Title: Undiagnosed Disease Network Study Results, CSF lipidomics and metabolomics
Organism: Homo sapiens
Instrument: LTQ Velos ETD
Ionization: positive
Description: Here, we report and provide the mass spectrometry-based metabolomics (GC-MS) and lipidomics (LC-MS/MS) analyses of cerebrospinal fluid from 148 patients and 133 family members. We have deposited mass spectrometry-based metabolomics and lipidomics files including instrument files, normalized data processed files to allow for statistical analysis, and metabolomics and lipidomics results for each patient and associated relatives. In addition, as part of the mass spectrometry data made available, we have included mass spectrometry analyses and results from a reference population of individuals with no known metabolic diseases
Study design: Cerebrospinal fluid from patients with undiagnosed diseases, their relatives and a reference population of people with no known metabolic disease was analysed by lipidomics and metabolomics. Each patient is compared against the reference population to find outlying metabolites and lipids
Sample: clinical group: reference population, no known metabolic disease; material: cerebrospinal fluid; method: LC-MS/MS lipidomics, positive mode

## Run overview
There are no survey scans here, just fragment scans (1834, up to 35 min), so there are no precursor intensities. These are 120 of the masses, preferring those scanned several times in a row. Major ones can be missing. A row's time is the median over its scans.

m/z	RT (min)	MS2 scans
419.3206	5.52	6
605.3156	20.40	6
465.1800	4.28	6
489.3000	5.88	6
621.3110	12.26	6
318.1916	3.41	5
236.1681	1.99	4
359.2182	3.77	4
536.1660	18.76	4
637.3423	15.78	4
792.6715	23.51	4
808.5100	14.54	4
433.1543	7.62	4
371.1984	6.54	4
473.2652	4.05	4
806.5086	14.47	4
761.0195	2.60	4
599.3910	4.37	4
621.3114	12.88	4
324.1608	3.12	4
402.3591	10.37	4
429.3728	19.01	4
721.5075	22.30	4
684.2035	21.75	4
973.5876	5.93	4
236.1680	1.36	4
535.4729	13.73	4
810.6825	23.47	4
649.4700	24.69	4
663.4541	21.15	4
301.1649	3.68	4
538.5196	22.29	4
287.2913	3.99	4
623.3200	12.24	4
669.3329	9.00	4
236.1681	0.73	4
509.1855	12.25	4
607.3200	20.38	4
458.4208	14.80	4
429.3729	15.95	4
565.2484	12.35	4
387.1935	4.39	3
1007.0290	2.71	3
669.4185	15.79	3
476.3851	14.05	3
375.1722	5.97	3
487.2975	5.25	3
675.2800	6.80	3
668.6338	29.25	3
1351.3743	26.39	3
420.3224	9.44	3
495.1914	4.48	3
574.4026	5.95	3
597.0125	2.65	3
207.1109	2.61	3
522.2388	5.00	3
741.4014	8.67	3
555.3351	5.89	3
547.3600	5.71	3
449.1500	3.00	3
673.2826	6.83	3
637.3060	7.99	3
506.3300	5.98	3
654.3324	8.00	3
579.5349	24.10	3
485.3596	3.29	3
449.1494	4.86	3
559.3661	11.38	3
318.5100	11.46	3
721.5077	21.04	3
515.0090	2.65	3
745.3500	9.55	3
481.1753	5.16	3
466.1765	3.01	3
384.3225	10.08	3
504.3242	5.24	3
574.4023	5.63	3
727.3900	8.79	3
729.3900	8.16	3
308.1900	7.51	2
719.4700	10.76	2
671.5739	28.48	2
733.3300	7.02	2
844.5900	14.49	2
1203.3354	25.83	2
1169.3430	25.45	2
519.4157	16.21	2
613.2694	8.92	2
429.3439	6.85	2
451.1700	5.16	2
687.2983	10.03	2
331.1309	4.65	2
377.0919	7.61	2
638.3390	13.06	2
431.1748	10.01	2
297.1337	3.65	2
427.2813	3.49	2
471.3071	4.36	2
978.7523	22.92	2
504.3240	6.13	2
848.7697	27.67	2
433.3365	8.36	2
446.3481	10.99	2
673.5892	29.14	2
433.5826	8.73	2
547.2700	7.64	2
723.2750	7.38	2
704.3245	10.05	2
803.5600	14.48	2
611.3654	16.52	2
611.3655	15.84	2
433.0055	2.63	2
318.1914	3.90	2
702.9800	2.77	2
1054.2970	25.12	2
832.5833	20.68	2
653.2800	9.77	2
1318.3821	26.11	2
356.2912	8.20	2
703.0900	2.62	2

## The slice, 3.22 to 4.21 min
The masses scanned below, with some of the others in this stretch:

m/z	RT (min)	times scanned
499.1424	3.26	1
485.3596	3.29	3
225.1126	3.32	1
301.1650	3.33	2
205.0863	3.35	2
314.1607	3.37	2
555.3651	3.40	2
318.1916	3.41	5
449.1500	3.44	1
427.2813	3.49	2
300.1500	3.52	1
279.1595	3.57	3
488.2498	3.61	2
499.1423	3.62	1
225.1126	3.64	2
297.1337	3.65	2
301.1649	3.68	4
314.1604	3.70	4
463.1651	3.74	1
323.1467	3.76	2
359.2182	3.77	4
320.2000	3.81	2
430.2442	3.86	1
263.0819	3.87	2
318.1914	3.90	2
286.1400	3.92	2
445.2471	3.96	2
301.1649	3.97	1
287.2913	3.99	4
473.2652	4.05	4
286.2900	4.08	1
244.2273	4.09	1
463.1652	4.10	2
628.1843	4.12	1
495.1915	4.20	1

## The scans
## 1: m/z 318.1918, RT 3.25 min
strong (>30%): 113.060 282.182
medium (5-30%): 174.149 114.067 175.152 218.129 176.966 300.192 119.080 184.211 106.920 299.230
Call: Composition C15H28NO6+; not identified further. This scan alone may not settle the call. Estimated probability 0.97.
Annotated peaks:
- 174.149: C9H20NO2+
- 113.060: C6H9O2+

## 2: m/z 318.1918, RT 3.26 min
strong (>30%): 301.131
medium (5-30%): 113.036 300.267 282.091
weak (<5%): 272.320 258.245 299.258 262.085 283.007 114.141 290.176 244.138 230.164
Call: Composition C15H28NO6+; not identified further. This scan alone may not settle the call. Much of the strong signal is not assigned to this ion.

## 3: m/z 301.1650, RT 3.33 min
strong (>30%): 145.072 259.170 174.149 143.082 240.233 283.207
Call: Best ion formula, uncertain: C15H25O6+. This ion alone may not settle the call.

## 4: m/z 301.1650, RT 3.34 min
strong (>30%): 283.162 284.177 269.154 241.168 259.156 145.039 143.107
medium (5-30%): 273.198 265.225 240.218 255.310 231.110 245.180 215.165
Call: Precursor loses C2H2O to 259.156, C3H2O3 to 215.165. Formula: undetermined. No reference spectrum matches.

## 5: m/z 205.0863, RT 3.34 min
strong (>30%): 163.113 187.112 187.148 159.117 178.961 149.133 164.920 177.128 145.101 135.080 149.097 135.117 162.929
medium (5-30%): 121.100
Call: Best ion formula, uncertain: C12H13O3+. This scan alone may not settle the call.

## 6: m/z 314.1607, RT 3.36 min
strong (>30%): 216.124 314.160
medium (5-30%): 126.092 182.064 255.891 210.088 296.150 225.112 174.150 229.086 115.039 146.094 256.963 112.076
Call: Best ion formula, uncertain: C15H24NO6+. This scan alone may not settle the call. Estimated probability 0.66.
Annotated peaks:
- 314.160: precursor
- 296.150: C15H22NO5+ (H2O lost)
- 229.086: C14H13O3+
- 225.112: C12H17O4+ (C3H7NO2 lost)
- 216.124: C10H18NO4+ (C5H6O2 lost)
- 210.088: C11H14O4+•
- 174.150: C9H20NO2+
- 126.092: C7H12NO+
- 115.039: C5H7O3+
- 112.076: C6H10NO+

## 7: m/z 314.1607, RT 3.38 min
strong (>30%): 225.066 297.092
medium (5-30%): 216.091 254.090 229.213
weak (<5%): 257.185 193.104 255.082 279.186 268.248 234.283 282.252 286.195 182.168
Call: Best ion formula, uncertain: C15H24NO6+. This scan alone may not settle the call. Much of the strong signal is not assigned to this ion.

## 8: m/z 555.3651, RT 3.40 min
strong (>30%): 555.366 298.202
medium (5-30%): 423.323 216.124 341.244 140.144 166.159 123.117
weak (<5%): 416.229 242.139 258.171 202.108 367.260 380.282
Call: Precursor loses C5H8O4 to 423.323. Small ions: 166.159 C11H20N+, 140.144 C9H18N+, 123.117 C9H15+. Tentative formulas, best first: C29H51N2O8+ 0.44. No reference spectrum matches.

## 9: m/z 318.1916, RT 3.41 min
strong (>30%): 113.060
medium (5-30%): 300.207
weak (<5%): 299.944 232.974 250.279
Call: C15H28NO6+; most likely C15H24O6 as [M+NH4]+. No structure assigned. This scan alone may not settle the call. Estimated probability 0.87.
Annotated peaks:
- 113.060: C6H9O2+

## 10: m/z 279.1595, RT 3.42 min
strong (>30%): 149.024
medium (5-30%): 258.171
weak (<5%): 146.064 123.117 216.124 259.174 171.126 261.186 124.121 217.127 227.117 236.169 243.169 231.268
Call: C16H23O4+; most likely C16H22O4 as [M+H]+. No structure assigned. This scan alone may not settle the call. Estimated probability 0.74.
Candidates for C16H22O4 [M+H]+, with the chance of each:
- Dibutyl phthalate, CCCCOC(=O)c1ccccc1C(=O)OCCCC, p=0.23
- Diisobutyl phthalate, CC(C)COC(=O)c1ccccc1C(=O)OCC(C)C, p=0.06
- Octyl hydrogen phthalate, CCCCCCCCOC(=O)c1ccccc1C(=O)O, p=0.05
- something else, p=0.66
Annotated peaks:
- 149.024: C8H5O3+
- 123.117: C9H15+

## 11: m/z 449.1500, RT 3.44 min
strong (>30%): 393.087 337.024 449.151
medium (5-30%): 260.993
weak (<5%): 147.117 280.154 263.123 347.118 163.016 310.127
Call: Precursor loses C4H8 to 393.087. Tentative formulas, best first: C20H25N4O6S+ 0.16. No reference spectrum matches.

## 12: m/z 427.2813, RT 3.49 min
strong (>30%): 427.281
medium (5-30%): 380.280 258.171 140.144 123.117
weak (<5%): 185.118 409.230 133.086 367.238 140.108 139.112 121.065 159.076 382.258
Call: Small ions: 140.144 C9H18N+, 123.117 C9H15+. Tentative formulas, best first: C22H39N2O6+ 0.25. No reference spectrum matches.

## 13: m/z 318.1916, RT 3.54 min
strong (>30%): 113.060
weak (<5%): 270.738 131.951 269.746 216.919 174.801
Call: Best ion formula, uncertain: C15H28NO6+. Estimated probability 0.54.
Annotated peaks:
- 113.060: C6H9O2+

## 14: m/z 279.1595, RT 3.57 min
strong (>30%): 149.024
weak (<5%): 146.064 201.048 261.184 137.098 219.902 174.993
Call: [M+H]+ of C16H22O4; a weak lead is Dibutyl phthalate, CCCCOC(=O)c1ccccc1C(=O)OCCCC or something close to it. Estimated probability 0.52. Likely class: Benzene and substituted derivatives.
Annotated peaks:
- 149.024: C8H5O3+

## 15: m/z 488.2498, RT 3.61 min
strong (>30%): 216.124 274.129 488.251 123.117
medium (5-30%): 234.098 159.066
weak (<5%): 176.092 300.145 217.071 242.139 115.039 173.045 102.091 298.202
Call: Best ion formula, uncertain: C23H38NO10+. Estimated probability 0.69.
Annotated peaks:
- 488.251: precursor
- 300.145: C14H22NO6+
- 274.129: C12H20NO6+
- 242.139: C12H20NO4+
- 234.098: C9H16NO6+
- 217.071: C9H13O6+
- 216.124: C10H18NO4+
- 176.092: C7H14NO4+
- 159.066: C7H11O4+
- 123.117: C9H15+

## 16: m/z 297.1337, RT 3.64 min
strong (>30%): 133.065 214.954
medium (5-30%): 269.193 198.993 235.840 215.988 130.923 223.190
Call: Best ion formula, uncertain: C15H21O6+. This scan alone may not settle the call.

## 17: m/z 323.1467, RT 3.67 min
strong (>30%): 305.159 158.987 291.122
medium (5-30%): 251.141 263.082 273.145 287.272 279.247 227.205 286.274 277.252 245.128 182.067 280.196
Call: Best ion formula, uncertain: C15H24NaO6+. This ion alone may not settle the call.

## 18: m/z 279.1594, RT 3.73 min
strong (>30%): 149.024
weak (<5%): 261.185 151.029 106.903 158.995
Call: C16H23O4+; most likely C16H22O4 as [M+H]+. No structure assigned. Estimated probability 0.82.
Candidates for C16H22O4 [M+H]+, with the chance of each:
- Dibutyl phthalate, CCCCOC(=O)c1ccccc1C(=O)OCCCC, p=0.30
- Diisobutyl phthalate, CC(C)COC(=O)c1ccccc1C(=O)OCC(C)C, p=0.07
- Octyl hydrogen phthalate, CCCCCCCCOC(=O)c1ccccc1C(=O)O, p=0.07
- something else, p=0.56
Annotated peaks:
- 149.024: C8H5O3+

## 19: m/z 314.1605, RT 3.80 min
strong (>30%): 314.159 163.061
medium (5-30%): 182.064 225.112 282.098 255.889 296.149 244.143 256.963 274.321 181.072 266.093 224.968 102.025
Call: Best ion formula, uncertain: C15H24NO6+. This scan alone may not settle the call.

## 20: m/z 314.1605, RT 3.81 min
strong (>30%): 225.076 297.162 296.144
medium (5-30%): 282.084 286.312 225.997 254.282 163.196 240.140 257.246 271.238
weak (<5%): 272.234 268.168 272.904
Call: Best ion formula, uncertain: C15H24NO6+.

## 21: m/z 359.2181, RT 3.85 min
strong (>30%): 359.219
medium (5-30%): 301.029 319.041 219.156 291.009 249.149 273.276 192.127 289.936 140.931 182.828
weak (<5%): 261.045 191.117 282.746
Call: Best ion formula, uncertain: C17H31N2O6+. This ion alone may not settle the call.

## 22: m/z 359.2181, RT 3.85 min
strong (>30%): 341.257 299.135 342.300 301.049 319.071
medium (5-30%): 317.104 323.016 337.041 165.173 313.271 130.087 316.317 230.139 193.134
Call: Best ion formula, uncertain: C17H31N2O6+. This ion alone may not settle the call. Much of the strong signal is not assigned to this ion.

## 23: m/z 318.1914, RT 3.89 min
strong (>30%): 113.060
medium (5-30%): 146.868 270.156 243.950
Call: Best ion formula, uncertain: C15H28NO6+. Estimated probability 0.75.
Annotated peaks:
- 113.060: C6H9O2+

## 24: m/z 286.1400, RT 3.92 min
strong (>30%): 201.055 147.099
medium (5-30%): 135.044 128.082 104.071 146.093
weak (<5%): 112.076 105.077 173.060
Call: Small ions: 128.082 C5H10N3O+, 104.071 C4H10NO2+. Formula: undetermined. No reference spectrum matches.

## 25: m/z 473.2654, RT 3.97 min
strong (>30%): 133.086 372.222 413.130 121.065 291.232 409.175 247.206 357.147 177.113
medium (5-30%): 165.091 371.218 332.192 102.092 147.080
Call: Small ions: 133.086 C6H13O3+, 121.065 C8H9O+, 102.092 C5H12NO+. Formula: undetermined. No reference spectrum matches.

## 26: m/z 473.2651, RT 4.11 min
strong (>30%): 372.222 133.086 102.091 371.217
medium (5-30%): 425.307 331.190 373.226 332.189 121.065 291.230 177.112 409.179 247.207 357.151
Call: Small ions: 133.086 C6H13O3+, 121.065 C8H9O+, 102.091 C5H12NO+. Formula: undetermined. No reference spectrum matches.

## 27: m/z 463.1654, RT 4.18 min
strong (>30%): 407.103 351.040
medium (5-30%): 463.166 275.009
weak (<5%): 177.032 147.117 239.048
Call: Precursor loses C4H8 to 407.103. Tentative formulas, best first: C21H27N4O6S+ 0.17. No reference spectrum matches.

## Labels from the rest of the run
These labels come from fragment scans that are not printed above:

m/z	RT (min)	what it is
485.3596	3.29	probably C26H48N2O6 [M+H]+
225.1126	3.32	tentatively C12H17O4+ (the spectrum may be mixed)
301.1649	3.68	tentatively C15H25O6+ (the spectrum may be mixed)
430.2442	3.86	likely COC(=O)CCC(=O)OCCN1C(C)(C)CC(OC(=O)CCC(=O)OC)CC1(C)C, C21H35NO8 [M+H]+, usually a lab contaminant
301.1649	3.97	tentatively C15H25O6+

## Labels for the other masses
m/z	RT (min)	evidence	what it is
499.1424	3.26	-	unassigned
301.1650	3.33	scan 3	tentatively C15H25O6+
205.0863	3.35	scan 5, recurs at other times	tentatively C12H13O3+ (perhaps background, or a peak's tail)
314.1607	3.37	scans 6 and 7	tentatively C15H24NO6+
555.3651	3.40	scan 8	unassigned
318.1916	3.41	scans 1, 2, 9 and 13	probably C15H24O6 [M+NH4]+
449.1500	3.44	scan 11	unassigned
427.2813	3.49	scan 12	unassigned
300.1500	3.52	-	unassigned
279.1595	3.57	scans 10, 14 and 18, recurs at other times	tentatively Dibutyl phthalate or an isomer, C16H22O4 [M+H]+, usually a lab contaminant (perhaps background, or a peak's tail)
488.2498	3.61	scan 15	tentatively C23H38NO10+
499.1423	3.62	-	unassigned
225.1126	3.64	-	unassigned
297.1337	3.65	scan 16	tentatively C15H21O6+
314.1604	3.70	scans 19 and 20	tentatively C15H24NO6+
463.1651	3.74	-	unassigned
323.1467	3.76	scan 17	tentatively C15H24NaO6+
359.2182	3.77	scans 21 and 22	tentatively C17H31N2O6+
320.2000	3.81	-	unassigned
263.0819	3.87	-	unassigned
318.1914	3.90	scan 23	tentatively C15H28NO6+
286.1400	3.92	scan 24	unassigned
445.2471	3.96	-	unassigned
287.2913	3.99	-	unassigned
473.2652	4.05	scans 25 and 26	unassigned
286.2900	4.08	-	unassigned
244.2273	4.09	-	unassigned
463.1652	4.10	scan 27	unassigned
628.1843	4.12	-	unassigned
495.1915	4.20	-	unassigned